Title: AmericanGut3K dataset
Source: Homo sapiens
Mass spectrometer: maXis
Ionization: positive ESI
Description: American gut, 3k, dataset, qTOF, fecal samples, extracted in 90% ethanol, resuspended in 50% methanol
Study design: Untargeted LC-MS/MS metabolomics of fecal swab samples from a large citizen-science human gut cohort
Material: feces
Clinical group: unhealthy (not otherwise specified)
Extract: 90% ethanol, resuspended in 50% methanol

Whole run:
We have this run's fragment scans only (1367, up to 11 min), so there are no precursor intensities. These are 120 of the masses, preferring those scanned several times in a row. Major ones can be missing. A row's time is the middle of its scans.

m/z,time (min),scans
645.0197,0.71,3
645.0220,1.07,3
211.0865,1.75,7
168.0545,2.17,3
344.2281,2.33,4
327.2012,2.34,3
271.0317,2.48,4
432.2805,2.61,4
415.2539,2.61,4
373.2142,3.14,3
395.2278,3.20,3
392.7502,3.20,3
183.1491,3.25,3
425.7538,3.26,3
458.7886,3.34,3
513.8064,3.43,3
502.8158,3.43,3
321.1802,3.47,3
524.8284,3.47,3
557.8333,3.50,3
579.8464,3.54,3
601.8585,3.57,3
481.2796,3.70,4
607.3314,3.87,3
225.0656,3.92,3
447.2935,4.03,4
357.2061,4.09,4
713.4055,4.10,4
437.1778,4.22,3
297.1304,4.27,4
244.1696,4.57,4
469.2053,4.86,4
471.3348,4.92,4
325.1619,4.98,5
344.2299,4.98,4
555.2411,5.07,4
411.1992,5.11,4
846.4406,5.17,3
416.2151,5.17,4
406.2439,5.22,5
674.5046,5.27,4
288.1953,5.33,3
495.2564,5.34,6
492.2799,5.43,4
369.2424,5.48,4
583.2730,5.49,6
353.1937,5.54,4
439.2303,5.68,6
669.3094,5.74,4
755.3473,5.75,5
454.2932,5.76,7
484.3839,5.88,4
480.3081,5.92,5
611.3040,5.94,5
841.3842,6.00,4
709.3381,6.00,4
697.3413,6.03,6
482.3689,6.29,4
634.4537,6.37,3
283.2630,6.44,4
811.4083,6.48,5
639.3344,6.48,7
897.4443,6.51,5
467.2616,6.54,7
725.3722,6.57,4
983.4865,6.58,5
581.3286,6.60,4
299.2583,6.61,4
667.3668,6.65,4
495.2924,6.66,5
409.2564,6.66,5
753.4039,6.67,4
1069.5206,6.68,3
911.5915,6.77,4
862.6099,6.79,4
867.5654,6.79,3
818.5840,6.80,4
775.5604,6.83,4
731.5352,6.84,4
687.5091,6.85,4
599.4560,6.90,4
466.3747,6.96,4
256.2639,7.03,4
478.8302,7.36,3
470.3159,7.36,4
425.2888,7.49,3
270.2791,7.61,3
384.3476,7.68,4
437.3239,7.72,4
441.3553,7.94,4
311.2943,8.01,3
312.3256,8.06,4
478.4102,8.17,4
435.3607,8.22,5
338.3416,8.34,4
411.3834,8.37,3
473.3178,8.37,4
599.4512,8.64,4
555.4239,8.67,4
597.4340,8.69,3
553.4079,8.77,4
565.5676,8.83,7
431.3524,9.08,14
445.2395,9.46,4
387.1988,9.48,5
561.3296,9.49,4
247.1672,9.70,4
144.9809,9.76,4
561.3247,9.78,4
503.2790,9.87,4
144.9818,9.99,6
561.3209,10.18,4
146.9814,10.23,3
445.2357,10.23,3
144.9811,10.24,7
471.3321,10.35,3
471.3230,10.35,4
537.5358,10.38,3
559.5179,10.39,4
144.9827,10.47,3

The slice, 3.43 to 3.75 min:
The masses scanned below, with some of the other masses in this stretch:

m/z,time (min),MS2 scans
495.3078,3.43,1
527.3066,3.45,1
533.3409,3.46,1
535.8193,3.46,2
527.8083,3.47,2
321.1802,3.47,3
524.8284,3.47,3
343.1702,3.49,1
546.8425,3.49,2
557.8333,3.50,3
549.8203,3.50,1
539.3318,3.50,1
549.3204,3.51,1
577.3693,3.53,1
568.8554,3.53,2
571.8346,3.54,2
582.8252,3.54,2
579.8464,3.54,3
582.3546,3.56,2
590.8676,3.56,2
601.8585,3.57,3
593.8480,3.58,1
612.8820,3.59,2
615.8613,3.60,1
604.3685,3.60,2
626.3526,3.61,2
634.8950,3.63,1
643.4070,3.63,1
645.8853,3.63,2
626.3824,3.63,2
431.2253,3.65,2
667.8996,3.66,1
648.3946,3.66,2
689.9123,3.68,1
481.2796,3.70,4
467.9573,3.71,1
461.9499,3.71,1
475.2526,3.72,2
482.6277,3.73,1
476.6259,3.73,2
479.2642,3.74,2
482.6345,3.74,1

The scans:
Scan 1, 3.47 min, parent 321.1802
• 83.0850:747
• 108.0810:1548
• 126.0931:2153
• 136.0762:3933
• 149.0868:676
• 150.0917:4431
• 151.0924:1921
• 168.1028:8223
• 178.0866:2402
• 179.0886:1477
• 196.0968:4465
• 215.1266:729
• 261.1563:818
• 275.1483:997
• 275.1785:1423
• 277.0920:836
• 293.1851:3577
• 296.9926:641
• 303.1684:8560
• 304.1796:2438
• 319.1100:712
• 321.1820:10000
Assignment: Ion C17H25N2O4+, likely [M+H]+ of C17H24N2O4; structure open.
Assigned peaks: 83.0850 C6H11+ | 108.0810 C7H10N+ | 136.0762 C8H10NO+ | 150.0917 C9H12NO+ | 178.0866 C10H12NO2+ | 196.0968 C10H14NO3+ | 215.1266 C11H19O4+ | 293.1851 C16H25N2O3+ loss of CO | 303.1684 C17H23N2O3+ loss of H2O | 321.1820 C17H25N2O4+ precursor

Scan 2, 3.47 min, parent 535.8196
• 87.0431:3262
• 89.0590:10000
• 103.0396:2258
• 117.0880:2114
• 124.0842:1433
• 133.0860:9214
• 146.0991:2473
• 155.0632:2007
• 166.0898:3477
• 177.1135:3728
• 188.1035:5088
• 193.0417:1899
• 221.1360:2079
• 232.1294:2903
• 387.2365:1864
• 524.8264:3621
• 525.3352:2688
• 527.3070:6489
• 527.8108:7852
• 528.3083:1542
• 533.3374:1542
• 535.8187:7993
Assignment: Low-mass fragments fit 133.0860 C6H13O3+, 103.0396 C4H7O3+, 89.0590 C4H9O2+, 87.0431 C4H7O2+.

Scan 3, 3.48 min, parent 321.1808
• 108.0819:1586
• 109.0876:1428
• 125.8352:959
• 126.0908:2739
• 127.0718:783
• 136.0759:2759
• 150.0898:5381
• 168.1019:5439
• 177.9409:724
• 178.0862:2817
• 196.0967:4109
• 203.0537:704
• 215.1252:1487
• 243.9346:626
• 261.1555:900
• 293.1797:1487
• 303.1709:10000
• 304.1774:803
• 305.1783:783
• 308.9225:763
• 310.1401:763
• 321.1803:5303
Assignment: Ion C17H25N2O4+, likely [M+H]+ of C17H24N2O4; structure open.
Assigned peaks: 126.0908 C7H12NO+ | 136.0759 C8H10NO+ | 168.1019 C9H14NO2+ | 178.0862 C10H12NO2+ | 196.0967 C10H14NO3+ | 303.1709 C17H23N2O3+ loss of H2O | 321.1803 C17H25N2O4+ precursor

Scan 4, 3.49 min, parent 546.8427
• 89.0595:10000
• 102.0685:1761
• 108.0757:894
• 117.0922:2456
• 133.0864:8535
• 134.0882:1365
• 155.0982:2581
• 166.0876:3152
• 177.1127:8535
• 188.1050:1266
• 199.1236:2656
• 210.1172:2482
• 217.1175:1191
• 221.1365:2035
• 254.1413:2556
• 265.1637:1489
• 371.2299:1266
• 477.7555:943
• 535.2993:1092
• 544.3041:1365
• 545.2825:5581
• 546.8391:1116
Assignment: Low-mass fragments fit 133.0864 C6H13O3+, 89.0595 C4H9O2+.

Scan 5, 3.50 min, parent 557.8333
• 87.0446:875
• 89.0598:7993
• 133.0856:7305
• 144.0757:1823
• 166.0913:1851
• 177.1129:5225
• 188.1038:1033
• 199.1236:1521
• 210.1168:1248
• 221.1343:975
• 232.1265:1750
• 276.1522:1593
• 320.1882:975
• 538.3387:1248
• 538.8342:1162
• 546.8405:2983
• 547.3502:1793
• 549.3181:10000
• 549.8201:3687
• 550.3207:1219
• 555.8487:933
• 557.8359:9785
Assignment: Low-mass fragments fit 144.0757 C5H10N3O2+, 89.0598 C4H9O2+, 87.0446 C4H7O2+.

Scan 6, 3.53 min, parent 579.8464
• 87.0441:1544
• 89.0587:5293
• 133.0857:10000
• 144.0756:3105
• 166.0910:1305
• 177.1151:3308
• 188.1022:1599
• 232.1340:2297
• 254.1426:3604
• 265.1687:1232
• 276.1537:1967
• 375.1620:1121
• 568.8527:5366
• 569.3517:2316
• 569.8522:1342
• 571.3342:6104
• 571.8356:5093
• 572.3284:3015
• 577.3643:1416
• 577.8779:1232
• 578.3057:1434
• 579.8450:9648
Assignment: Low-mass fragments fit 144.0756 C5H10N3O2+, 89.0587 C4H9O2+, 87.0441 C4H7O2+.

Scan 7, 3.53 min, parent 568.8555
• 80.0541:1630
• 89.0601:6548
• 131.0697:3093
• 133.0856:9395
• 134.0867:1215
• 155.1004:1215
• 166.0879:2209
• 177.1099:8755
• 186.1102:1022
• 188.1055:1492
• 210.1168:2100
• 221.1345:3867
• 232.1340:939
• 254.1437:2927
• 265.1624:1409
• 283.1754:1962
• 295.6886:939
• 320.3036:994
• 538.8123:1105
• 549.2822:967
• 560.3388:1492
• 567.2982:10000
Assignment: Low-mass fragments fit 89.0601 C4H9O2+.

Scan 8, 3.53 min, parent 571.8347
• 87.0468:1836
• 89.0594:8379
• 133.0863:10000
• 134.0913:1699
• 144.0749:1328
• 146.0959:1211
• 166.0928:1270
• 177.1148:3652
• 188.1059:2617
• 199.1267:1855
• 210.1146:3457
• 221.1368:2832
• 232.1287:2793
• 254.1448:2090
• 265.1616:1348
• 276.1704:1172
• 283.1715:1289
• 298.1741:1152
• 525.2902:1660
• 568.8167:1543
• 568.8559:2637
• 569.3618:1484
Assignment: Low-mass fragments fit 146.0959 C10H12N+, 133.0863 C6H13O3+, 89.0594 C4H9O2+.

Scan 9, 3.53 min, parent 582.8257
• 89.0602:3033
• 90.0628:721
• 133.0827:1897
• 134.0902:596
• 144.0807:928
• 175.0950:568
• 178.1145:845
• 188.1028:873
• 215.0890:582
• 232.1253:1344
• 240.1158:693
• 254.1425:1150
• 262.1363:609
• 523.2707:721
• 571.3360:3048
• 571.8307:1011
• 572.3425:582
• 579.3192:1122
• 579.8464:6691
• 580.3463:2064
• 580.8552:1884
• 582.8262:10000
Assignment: Low-mass fragments fit 144.0807 C10H10N+, 89.0602 C4H9O2+.

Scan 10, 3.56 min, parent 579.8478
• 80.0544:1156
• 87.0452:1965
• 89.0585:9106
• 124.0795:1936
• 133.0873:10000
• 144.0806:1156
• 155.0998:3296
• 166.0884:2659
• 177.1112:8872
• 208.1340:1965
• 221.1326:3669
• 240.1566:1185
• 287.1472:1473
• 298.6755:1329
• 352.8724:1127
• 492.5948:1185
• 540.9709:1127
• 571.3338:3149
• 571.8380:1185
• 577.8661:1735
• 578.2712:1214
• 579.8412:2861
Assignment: Low-mass fragments fit 144.0806 C10H10N+, 89.0585 C4H9O2+.

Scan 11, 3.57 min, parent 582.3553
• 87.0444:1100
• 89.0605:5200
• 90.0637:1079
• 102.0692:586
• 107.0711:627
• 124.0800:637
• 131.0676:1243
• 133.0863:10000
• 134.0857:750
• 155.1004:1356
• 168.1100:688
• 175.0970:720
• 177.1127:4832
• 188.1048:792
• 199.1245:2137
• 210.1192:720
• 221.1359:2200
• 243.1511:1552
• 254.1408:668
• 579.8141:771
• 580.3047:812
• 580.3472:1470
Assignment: Low-mass fragments fit 133.0863 C6H13O3+, 107.0711 C4H11O3+, 89.0605 C4H9O2+, 87.0444 C4H7O2+.

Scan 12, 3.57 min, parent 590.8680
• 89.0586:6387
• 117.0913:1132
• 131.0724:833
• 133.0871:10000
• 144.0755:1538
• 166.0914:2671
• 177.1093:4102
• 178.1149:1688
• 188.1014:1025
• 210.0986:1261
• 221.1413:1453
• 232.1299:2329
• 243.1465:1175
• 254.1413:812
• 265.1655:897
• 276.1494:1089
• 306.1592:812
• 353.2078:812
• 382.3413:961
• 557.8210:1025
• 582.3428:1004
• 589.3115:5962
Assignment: Low-mass fragments fit 144.0755 C5H10N3O2+, 117.0913 C6H13O2+, 89.0586 C4H9O2+.

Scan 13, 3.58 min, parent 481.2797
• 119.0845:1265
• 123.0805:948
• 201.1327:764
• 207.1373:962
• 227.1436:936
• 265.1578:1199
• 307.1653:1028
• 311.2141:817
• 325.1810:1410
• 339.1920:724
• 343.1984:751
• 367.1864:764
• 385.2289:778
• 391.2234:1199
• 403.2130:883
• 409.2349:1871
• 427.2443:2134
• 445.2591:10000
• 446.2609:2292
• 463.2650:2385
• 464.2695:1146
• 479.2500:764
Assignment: Ion formula probably C26H41O8+. This ion alone may not settle the call.
Assigned peaks: 119.0845 C9H11+ | 123.0805 C8H11O+ | 207.1373 C13H19O2+ | 227.1436 C16H19O+ | 391.2234 C26H31O3+ | 403.2130 C23H31O6+ | 409.2349 C26H33O4+ | 427.2443 C26H35O5+ loss of 3 H2O | 445.2591 C26H37O6+ loss of 2 H2O | 463.2650 C26H39O7+ loss of H2O

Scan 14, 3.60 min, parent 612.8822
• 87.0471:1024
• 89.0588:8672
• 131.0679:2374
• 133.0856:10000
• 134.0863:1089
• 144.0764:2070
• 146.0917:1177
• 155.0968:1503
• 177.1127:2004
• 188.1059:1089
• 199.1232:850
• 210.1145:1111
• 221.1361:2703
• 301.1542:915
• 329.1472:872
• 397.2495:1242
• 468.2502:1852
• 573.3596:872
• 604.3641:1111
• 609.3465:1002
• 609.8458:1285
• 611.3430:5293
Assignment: Low-mass fragments fit 146.0917 C5H12N3O2+, 89.0588 C4H9O2+.

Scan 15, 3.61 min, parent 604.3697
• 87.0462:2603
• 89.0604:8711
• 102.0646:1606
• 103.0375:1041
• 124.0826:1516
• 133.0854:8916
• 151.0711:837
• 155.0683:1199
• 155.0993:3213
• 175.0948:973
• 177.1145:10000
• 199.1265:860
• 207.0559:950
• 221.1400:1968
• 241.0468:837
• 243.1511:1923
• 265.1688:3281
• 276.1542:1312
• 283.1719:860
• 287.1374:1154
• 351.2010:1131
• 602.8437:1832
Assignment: Ion formula probably C30H54NO11+. A better scan would help confirm this.
Assigned peaks: 89.0604 C4H9O2+ | 133.0854 C6H13O3+ | 177.1145 C11H15NO+• | 221.1400 C13H19NO2+• | 287.1374 C13H21NO6+• | 351.2010 C16H31O8+

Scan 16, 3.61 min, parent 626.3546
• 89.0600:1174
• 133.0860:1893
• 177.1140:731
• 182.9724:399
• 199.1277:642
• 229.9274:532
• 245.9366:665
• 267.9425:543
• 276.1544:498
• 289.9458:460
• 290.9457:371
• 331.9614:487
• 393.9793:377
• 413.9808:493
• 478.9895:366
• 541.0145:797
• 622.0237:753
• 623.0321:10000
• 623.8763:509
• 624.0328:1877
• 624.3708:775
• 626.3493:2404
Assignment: Ion formula probably C30H53NNaO11+. This ion alone may not settle the call. Much of the strong signal is not assigned to this ion.

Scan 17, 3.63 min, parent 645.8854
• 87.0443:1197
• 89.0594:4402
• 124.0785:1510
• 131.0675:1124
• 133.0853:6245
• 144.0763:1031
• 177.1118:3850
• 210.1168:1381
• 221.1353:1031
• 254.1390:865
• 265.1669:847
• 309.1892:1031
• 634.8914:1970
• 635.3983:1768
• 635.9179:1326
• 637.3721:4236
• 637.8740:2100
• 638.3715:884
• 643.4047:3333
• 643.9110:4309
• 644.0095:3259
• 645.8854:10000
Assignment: Low-mass fragments fit 89.0594 C4H9O2+, 87.0443 C4H7O2+.

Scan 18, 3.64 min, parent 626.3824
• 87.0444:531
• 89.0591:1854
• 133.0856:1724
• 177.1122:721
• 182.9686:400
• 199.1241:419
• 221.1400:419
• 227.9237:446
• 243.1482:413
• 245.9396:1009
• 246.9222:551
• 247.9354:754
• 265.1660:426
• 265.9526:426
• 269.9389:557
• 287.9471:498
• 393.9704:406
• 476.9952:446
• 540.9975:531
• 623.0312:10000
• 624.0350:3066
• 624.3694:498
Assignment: Low-mass fragments fit 89.0591 C4H9O2+, 87.0444 C4H7O2+.

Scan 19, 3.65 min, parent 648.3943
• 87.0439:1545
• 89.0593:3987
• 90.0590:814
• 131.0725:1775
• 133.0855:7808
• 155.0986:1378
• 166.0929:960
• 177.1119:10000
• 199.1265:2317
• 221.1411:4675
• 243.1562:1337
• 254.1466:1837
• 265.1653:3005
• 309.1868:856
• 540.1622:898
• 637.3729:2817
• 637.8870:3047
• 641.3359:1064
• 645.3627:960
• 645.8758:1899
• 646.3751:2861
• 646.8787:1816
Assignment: Ion formula probably C32H58NO12+.
Assigned peaks: 87.0439 C4H7O2+ | 89.0593 C4H9O2+ | 131.0725 C9H9N+• | 133.0855 C6H13O3+ | 177.1119 C8H17O4+ | 221.1411 C13H19NO2+• | 265.1653 C12H25O6+

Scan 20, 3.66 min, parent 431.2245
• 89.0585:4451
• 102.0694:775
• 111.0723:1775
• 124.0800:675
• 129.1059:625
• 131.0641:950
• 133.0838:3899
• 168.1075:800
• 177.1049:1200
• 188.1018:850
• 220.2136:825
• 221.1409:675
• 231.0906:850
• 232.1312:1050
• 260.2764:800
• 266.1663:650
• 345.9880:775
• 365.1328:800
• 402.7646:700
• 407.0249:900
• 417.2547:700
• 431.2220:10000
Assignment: Ion formula C19H36NaO9+; adduct and structure open. This ion alone may not settle the call.

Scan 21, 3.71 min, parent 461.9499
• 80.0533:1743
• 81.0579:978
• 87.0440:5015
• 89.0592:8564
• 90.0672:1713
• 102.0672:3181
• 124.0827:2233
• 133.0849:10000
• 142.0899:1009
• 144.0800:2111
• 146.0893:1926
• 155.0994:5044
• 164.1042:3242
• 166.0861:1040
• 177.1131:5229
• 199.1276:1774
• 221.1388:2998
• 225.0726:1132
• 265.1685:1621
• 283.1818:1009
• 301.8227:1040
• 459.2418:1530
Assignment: Low-mass fragments fit 144.0800 C10H10N+, 89.0592 C4H9O2+, 87.0440 C4H7O2+.

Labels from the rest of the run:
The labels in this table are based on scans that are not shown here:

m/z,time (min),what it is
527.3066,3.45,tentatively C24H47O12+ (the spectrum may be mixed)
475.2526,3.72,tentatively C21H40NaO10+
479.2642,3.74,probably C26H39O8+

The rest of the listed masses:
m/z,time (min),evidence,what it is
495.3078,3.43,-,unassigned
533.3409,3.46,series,"probably a PEG-type polymer or detergent, in a series 44.026 Da apart in neutral mass"
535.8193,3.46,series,"probably a PEG-type polymer or detergent, in a series 44.026 Da apart in neutral mass"
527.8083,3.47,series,"probably a PEG-type polymer or detergent, in a series 44.026 Da apart in neutral mass"
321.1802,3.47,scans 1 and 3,probably C17H24N2O4 [M+H]+
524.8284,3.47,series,"probably a PEG-type polymer or detergent, in a series 44.026 Da apart in neutral mass"
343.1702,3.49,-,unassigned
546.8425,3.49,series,"probably a PEG-type polymer or detergent, in a series 44.026 Da apart in neutral mass"
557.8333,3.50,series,"probably a PEG-type polymer or detergent, in a series 44.026 Da apart in neutral mass"
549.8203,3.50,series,"probably a PEG-type polymer or detergent, in a series 44.026 Da apart in neutral mass"
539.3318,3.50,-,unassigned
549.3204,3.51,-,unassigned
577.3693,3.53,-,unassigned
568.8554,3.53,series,"probably a PEG-type polymer or detergent, in a series 44.026 Da apart in neutral mass"
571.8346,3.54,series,"probably a PEG-type polymer or detergent, in a series 44.026 Da apart in neutral mass"
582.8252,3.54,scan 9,unassigned
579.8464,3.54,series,"probably a PEG-type polymer or detergent, in a series 44.026 Da apart in neutral mass"
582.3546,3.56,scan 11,unassigned
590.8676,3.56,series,"probably a PEG-type polymer or detergent, in a series 44.026 Da apart in neutral mass"
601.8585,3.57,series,"probably a PEG-type polymer or detergent, in a series 44.026 Da apart in neutral mass"
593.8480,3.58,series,"probably a PEG-type polymer or detergent, in a series 44.026 Da apart in neutral mass"
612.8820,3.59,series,"probably a PEG-type polymer or detergent, in a series 44.026 Da apart in neutral mass"
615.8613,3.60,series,"probably a PEG-type polymer or detergent, in a series 44.026 Da apart in neutral mass"
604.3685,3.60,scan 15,tentatively C30H54NO11+
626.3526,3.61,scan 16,tentatively C30H53NNaO11+ (the spectrum may be mixed)
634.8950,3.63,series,"probably a PEG-type polymer or detergent, in a series 44.026 Da apart in neutral mass"
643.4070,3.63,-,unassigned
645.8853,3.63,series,"probably a PEG-type polymer or detergent, in a series 44.026 Da apart in neutral mass"
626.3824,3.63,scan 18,unassigned
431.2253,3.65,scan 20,probably C19H36NaO9+
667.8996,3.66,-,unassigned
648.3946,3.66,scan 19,tentatively C32H58NO12+
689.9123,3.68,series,"probably a PEG-type polymer or detergent, in a series 44.026 Da apart in neutral mass"
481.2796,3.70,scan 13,tentatively C26H41O8+
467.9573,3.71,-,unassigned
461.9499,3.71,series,"probably a PEG-type polymer or detergent, in a series 44.026 Da apart in neutral mass"
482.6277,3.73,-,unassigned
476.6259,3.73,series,"probably a PEG-type polymer or detergent, in a series 44.026 Da apart in neutral mass"
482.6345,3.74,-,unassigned